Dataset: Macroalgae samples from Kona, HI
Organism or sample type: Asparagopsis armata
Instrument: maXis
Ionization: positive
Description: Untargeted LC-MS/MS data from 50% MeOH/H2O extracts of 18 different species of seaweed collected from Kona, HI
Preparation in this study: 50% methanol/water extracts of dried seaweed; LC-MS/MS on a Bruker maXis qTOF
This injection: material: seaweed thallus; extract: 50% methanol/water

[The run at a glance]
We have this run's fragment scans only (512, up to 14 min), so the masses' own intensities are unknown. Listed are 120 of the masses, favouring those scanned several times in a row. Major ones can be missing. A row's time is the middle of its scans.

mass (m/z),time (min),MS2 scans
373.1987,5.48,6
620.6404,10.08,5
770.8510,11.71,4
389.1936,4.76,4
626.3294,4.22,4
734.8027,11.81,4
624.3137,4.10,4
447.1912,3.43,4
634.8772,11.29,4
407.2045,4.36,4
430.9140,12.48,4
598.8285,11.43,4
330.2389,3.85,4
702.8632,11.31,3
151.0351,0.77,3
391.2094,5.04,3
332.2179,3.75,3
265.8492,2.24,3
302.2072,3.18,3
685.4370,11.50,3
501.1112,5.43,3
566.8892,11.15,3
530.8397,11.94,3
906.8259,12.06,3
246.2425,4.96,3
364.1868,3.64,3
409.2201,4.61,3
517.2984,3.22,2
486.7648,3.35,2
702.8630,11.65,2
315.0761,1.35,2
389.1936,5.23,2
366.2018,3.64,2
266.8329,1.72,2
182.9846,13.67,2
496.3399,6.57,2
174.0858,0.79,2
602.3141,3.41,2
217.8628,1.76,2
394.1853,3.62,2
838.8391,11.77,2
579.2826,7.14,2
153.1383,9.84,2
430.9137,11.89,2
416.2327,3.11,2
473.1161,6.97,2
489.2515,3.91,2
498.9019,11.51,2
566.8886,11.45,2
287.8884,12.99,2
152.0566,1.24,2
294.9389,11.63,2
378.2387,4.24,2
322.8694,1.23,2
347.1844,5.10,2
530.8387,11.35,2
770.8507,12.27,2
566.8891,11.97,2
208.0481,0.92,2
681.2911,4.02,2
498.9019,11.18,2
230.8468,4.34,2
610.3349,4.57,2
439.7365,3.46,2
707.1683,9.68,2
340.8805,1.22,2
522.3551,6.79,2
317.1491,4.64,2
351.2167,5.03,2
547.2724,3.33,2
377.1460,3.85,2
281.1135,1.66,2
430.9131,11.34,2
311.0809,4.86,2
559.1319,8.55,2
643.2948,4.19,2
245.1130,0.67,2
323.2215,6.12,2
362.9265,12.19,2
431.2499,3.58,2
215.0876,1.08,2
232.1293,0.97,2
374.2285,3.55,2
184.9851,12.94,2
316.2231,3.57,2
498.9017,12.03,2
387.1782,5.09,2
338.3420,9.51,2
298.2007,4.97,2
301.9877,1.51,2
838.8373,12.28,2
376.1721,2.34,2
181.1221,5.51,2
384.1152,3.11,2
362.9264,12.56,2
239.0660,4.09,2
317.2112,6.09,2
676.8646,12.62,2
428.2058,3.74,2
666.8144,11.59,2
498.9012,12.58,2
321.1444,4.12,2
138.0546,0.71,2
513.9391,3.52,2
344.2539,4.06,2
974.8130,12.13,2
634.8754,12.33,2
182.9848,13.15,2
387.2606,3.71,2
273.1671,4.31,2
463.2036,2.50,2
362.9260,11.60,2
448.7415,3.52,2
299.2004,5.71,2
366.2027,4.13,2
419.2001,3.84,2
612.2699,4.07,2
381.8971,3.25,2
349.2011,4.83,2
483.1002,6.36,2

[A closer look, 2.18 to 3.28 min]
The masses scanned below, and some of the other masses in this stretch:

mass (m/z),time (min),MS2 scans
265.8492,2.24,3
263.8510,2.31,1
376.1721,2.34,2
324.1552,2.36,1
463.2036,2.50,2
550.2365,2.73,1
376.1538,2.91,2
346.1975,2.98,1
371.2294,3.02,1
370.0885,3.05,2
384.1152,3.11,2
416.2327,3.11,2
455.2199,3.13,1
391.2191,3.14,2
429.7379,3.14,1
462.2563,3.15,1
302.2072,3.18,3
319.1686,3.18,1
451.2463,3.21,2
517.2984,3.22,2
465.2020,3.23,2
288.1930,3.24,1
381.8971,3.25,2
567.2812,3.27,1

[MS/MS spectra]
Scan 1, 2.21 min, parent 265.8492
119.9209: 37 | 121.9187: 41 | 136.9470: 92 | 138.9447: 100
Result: Reads as inorganic or metal-containing ion. Estimated probability 0.80.

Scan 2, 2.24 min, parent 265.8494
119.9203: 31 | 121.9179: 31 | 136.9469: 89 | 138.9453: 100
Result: Reads as inorganic or metal-containing ion. Estimated probability 0.80.

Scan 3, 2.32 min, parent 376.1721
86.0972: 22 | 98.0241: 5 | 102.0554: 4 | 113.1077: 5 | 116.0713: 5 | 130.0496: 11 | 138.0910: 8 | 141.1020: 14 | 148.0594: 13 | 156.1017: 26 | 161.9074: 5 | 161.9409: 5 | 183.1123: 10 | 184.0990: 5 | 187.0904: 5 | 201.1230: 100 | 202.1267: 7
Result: Ion C15H26N3O8+, likely [M+H]+ of C15H25N3O8; structure open. Estimated probability 0.97.
Fragment ions: 201.1230 C9H17N2O3+ | 183.1123 C9H15N2O2+ | 156.1017 C8H14NO2+ | 141.1020 C7H13N2O+ | 138.0910 C8H12NO+ | 130.0496 C5H8NO3+ | 116.0713 C5H10NO2+ | 113.1077 C6H13N2+ | 102.0554 C4H8NO2+ | 98.0241 C4H4NO2+ | 86.0972 C5H12N+
Candidates for C15H25N3O8 [M+H]+, with the chance of each: Asp-Ile-Glu, CCC(C)C(NC(=O)C(N)CC(=O)O)C(=O)NC(CCC(=O)O)C(=O)O, p=0.15 | Asp-Leu-Glu, CC(C)CC(NC(=O)C(N)CC(=O)O)C(=O)NC(CCC(=O)O)C(=O)O, p=0.04 | none of these, p=0.81

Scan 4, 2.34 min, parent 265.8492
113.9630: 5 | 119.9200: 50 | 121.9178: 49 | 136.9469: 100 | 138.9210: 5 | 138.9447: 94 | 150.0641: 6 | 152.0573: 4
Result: Reads as inorganic or metal-containing ion. Estimated probability 0.80.

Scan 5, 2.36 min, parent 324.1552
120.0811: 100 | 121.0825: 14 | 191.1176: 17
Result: [M+H]+ of C15H21N3O5; probably Phe-Ala-Ser, CC(NC(=O)C(N)Cc1ccccc1)C(=O)NC(CO)C(=O)O or a near isomer. Estimated probability 0.81.
Fragment ions: 191.1176 C11H15N2O+ | 120.0811 C8H10N+

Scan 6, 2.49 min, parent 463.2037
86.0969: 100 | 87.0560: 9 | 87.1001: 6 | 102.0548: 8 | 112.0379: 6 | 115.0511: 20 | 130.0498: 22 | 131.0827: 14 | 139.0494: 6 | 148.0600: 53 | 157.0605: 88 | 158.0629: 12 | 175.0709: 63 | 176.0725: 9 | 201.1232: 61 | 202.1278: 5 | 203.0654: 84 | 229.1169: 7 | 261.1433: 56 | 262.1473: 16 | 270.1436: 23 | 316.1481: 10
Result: Ion C18H31N4O10+, likely [M+H]+ of C18H30N4O10; structure open. Estimated probability 0.99.
Fragment ions: 270.1436 C12H20N3O4+ | 261.1433 C11H21N2O5+ | 203.0654 C7H11N2O5+ | 201.1232 C9H17N2O3+ | 175.0709 C6H11N2O4+ | 157.0605 C6H9N2O3+ | 148.0600 C5H10NO4+ | 139.0494 C6H7N2O2+ | 130.0498 C5H8NO3+ | 115.0511 C4H7N2O2+ | 102.0548 C4H8NO2+ | 87.0560 C3H7N2O+ | 86.0969 C5H12N+

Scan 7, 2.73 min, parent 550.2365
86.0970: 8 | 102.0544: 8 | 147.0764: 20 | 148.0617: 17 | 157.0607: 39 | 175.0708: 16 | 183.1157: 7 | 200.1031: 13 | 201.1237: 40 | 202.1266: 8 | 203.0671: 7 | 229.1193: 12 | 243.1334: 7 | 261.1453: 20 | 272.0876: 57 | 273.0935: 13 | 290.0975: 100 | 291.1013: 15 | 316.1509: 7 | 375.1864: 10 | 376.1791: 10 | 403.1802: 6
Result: Ion C21H36N5O12+, likely [M+H]+ of C21H35N5O12; structure open. Estimated probability 1.00.
Fragment ions: 403.1802 C15H31O12+ | 316.1509 C13H22N3O6+ | 290.0975 C10H16N3O7+ | 272.0876 C10H14N3O6+ | 261.1453 C11H21N2O5+ | 243.1334 C11H19N2O4+ | 229.1193 C10H17N2O4+ | 203.0671 C7H11N2O5+ | 201.1237 C9H17N2O3+ | 200.1031 C8H14N3O3+ | 175.0708 C6H11N2O4+ | 157.0607 C6H9N2O3+ | 148.0617 C6H6N5+ | 147.0764 C5H11N2O3+ | 102.0544 C4H8NO2+ | 86.0970 C5H12N+

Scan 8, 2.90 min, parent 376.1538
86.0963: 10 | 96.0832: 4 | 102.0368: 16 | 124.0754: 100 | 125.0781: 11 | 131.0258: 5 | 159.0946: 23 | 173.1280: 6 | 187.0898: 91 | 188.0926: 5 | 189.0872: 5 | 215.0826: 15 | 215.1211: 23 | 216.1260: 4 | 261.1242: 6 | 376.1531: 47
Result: Candidate ion formulas, none certain: C15H26N3O6S+, score 0.25. Small ions: 86.0963 C5H12N+.

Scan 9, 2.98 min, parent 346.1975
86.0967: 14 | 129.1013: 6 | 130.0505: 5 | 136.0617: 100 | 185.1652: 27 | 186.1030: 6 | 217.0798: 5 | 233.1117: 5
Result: Small ions: 136.0617 C5H6N5+, 86.0967 C5H12N+.

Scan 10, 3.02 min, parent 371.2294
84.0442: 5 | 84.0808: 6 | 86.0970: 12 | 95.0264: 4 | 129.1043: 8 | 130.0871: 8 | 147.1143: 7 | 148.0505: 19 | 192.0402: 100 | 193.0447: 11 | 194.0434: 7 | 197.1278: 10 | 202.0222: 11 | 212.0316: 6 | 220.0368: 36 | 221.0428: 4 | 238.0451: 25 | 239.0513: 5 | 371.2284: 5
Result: Tentative composition C17H31N4O5+. The call may need more than this one scan. Estimated probability 0.56.
Fragment ions: 371.2284 C17H31N4O5+ (precursor) | 197.1278 C10H17N2O2+ | 192.0402 C8H6N3O3+ | 148.0505 C7H6N3O+ | 130.0871 C6H12NO2+ | 86.0970 C5H12N+ | 84.0808 C5H10N+ | 84.0442 C4H6NO+

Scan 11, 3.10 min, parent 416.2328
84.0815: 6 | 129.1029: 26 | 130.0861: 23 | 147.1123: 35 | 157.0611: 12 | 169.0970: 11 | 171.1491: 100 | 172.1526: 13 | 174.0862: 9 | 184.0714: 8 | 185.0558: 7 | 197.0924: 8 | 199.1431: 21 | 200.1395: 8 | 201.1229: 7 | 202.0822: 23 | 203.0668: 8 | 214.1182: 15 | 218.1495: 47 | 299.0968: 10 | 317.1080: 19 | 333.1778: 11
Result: Small ions: 171.1491 C9H19N2O+, 157.0611 C6H9N2O3+, 147.1123 C6H15N2O2+, 130.0861 C6H12NO2+, 129.1029 C6H13N2O+, 84.0815 C5H10N+.

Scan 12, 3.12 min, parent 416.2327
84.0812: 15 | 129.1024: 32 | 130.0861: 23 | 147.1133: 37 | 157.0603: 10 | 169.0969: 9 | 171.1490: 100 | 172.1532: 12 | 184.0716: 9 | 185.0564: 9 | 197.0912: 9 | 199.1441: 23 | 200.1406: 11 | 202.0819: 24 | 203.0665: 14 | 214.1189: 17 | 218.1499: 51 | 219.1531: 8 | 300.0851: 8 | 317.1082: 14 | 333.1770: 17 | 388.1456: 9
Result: Small ions: 157.0603 C6H9N2O3+, 130.0861 C6H12NO2+, 129.1024 C6H13N2O+, 84.0812 C5H10N+.

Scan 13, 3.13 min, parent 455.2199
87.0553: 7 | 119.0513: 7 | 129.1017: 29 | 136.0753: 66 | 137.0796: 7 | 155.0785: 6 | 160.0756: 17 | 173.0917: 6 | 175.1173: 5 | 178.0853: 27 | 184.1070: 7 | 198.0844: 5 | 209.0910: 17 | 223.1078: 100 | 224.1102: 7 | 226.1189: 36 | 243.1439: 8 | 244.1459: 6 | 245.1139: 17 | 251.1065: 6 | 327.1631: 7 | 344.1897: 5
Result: Small ions: 173.0917 C7H13N2O3+, 87.0553 C3H7N2O+.

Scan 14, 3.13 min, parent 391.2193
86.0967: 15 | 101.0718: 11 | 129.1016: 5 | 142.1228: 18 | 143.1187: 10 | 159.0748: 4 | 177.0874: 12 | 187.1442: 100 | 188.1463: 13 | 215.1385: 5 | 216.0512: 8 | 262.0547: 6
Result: Ion C16H31N4O7+, likely [M+H]+ of C16H30N4O7; structure open. Estimated probability 0.97. Likely class: Polypeptides.
Fragment ions: 216.0512 C8H10NO6+ | 215.1385 C10H19N2O3+ | 187.1442 C9H19N2O2+ | 177.0874 C6H13N2O4+ | 143.1187 C7H15N2O+ | 142.1228 C8H16NO+ | 129.1016 C6H13N2O+ | 101.0718 C4H9N2O+ | 86.0967 C5H12N+

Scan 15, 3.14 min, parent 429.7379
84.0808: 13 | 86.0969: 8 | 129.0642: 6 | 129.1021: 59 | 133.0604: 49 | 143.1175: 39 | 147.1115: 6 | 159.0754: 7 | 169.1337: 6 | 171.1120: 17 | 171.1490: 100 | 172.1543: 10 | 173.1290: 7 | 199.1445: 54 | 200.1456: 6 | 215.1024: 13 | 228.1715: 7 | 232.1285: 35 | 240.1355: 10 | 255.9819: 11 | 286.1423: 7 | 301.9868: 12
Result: Small ions: 169.1337 C9H17N2O+, 129.1021 C6H13N2O+, 86.0969 C5H12N+, 84.0808 C5H10N+.

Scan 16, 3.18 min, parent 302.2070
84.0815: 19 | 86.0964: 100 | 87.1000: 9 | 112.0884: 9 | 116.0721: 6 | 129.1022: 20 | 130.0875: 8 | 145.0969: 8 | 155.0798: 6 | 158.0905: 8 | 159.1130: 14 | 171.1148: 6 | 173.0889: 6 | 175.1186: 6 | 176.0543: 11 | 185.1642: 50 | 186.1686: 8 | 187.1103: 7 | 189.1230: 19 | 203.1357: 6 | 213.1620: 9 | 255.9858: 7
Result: Ion C14H28N3O4+, likely [M+H]+ of C14H27N3O4; structure open. Estimated probability 0.81.
Fragment ions: 189.1230 C8H17N2O3+ | 185.1642 C10H21N2O+ | 159.1130 C7H15N2O2+ | 145.0969 C6H13N2O2+ | 129.1022 C6H13N2O+ | 86.0964 C5H12N+ | 84.0815 C5H10N+
Candidates for C14H27N3O4 [M+H]+, with the chance of each: Leu-Gly-Ile, CCC(C)C(NC(=O)CNC(=O)C(N)CC(C)C)C(=O)O, p=0.15 | Leu-Val-Ala, CC(C)CC(N)C(=O)NC(C(=O)NC(C)C(=O)O)C(C)C, p=0.08 | Ile-Gly-Ile, CCC(C)C(N)C(=O)NCC(=O)NC(C(=O)O)C(C)CC, p=0.07 | Ile-Val-Ala, CCC(C)C(N)C(=O)NC(C(=O)NC(C)C(=O)O)C(C)C, p=0.07 | Ile-Ala-Val, CCC(C)C(N)C(=O)NC(C)C(=O)NC(C(=O)O)C(C)C, p=0.05 | none of these, p=0.58

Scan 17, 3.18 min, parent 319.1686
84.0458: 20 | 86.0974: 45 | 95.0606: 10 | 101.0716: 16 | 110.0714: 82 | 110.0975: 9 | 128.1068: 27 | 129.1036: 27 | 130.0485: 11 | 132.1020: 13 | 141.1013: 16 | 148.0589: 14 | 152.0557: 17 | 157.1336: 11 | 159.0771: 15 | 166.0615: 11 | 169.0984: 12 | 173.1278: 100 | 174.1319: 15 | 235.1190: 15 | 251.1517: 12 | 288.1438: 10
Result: Small ions: 157.1336 C8H17N2O+, 132.1020 C6H14NO2+, 128.1068 C7H14NO+, 110.0714 C5H8N3+, 101.0716 C4H9N2O+, 95.0606 C5H7N2+.

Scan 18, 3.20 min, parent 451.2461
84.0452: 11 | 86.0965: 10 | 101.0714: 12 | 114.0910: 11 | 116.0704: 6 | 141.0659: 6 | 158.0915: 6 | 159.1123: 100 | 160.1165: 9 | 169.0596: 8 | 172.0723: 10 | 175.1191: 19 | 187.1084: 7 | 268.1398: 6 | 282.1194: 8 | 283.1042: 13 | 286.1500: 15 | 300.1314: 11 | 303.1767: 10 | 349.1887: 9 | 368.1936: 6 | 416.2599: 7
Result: Small ions: 141.0659 C6H9N2O2+, 116.0704 C5H10NO2+, 101.0714 C4H9N2O+, 86.0965 C5H12N+.

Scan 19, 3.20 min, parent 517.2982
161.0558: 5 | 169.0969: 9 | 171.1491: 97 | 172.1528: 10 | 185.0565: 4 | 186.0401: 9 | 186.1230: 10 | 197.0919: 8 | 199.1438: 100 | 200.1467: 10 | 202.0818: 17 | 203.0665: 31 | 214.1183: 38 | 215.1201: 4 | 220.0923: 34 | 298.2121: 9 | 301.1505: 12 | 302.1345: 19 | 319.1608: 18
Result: Candidate ion formulas, none certain: C22H41N6O8+, score 0.18. Small ions: 171.1491 C9H19N2O+.

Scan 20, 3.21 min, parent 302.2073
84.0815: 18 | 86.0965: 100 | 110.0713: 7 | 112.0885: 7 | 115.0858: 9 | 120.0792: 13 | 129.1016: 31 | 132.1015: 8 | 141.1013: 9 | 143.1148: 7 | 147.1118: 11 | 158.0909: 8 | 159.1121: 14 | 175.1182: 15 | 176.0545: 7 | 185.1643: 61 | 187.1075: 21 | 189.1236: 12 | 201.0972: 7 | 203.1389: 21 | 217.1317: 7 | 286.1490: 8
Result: Ion C14H28N3O4+, likely [M+H]+ of C14H27N3O4; structure open. Estimated probability 0.80.
Fragment ions: 203.1389 C9H19N2O3+ loss of C5H9NO | 189.1236 C8H17N2O3+ | 187.1075 C8H15N2O3+ | 185.1643 C10H21N2O+ | 159.1121 C7H15N2O2+ | 141.1013 C7H13N2O+ | 132.1015 C6H14NO2+ | 129.1016 C6H13N2O+ | 115.0858 C5H11N2O+ | 110.0713 C5H8N3+ | 86.0965 C5H12N+ | 84.0815 C5H10N+
Candidates for C14H27N3O4 [M+H]+, with the chance of each: Leu-Gly-Ile, CCC(C)C(NC(=O)CNC(=O)C(N)CC(C)C)C(=O)O, p=0.10 | Leu-Val-Ala, CC(C)CC(N)C(=O)NC(C(=O)NC(C)C(=O)O)C(C)C, p=0.08 | Val-Leu-Ala, CC(C)CC(NC(=O)C(N)C(C)C)C(=O)NC(C)C(=O)O, p=0.08 | Ile-Val-Ala, CCC(C)C(N)C(=O)NC(C(=O)NC(C)C(=O)O)C(C)C, p=0.05 | Val-Ile-Ala, CCC(C)C(NC(=O)C(N)C(C)C)C(=O)NC(C)C(=O)O, p=0.04 | none of these, p=0.65

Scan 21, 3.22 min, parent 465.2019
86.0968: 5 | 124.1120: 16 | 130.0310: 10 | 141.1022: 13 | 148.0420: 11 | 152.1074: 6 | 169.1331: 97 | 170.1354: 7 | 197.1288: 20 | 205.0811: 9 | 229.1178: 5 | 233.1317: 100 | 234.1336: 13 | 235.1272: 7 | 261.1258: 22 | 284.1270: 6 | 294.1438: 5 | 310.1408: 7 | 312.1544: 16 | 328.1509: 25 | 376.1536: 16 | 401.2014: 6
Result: Ion C18H33N4O8S+, likely [M+H]+ of C18H32N4O8S; structure open. Estimated probability 0.96.
Fragment ions: 401.2014 C17H29N4O7+ loss of CH4OS | 376.1536 C15H26N3O6S+ loss of C3H7NO2 | 328.1509 C14H22N3O6+ | 312.1544 C14H22N3O5+ | 294.1438 C14H20N3O4+ | 261.1258 C11H21N2O3S+ | 235.1272 C13H19N2S+ | 229.1178 C10H17N2O4+ | 205.0811 C7H13N2O5+ | 197.1288 C10H17N2O2+ | 169.1331 C9H17N2O+ | 152.1074 C9H14NO+ | 148.0420 C5H10NO2S+ | 141.1022 C7H13N2O+ | 124.1120 C8H14N+ | 86.0968 C5H12N+

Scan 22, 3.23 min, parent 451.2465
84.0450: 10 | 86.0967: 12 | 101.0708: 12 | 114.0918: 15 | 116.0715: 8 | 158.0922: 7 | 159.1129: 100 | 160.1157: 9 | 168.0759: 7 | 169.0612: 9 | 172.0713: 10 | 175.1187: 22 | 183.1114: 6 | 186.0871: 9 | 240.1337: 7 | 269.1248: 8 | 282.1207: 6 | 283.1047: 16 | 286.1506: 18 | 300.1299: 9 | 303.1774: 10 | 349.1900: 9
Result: Small ions: 172.0713 C6H10N3O3+, 159.1129 C7H15N2O2+, 158.0922 C6H12N3O2+, 114.0918 C6H12NO+, 101.0708 C4H9N2O+, 86.0967 C5H12N+, 84.0450 C4H6NO+.

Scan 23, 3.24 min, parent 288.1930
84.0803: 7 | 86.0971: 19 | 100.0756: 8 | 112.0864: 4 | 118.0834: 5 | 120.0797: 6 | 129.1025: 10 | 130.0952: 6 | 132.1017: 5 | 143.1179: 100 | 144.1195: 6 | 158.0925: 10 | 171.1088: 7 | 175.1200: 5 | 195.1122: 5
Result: Ion C13H26N3O4+, likely [M+H]+ of C13H25N3O4; structure open. Estimated probability 0.94.
Fragment ions: 195.1122 C10H15N2O2+ | 158.0925 C6H12N3O2+ | 143.1179 C7H15N2O+ | 132.1017 C6H14NO2+ | 129.1025 C6H13N2O+ | 112.0864 C5H10N3+ | 100.0756 C5H10NO+ | 86.0971 C5H12N+ | 84.0803 C5H10N+
Candidates for C13H25N3O4 [M+H]+, with the chance of each: Gly-Ile-Val, CCC(C)C(NC(=O)CN)C(=O)NC(C(=O)O)C(C)C, p=0.23 | Gly-Leu-Val, CC(C)CC(NC(=O)CN)C(=O)NC(C(=O)O)C(C)C, p=0.07 | none of these, p=0.70

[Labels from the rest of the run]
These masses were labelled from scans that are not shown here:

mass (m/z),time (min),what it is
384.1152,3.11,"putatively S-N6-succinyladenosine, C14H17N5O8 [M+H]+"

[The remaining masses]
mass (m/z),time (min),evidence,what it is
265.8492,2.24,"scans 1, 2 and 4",probably an inorganic or metal-containing ion
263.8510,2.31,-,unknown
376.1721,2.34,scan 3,probably C15H25N3O8 [M+H]+
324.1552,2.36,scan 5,"likely Phe-Ala-Ser or an isomer, C15H21N3O5 [M+H]+"
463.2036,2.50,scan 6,probably C18H30N4O10 [M+H]+
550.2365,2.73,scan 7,probably C21H35N5O12 [M+H]+
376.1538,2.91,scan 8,unknown
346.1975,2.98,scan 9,unknown
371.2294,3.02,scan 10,tentatively C17H31N4O5+
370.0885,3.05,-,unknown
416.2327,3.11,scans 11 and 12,unknown
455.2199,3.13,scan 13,unknown
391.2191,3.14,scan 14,probably C16H30N4O7 [M+H]+
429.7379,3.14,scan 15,unknown
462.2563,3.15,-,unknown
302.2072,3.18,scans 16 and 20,probably C14H27N3O4 [M+H]+
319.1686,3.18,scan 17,unknown
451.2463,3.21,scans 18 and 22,unknown
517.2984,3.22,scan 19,unknown
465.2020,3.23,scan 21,probably C18H32N4O8S [M+H]+
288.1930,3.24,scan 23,probably C13H25N3O4 [M+H]+
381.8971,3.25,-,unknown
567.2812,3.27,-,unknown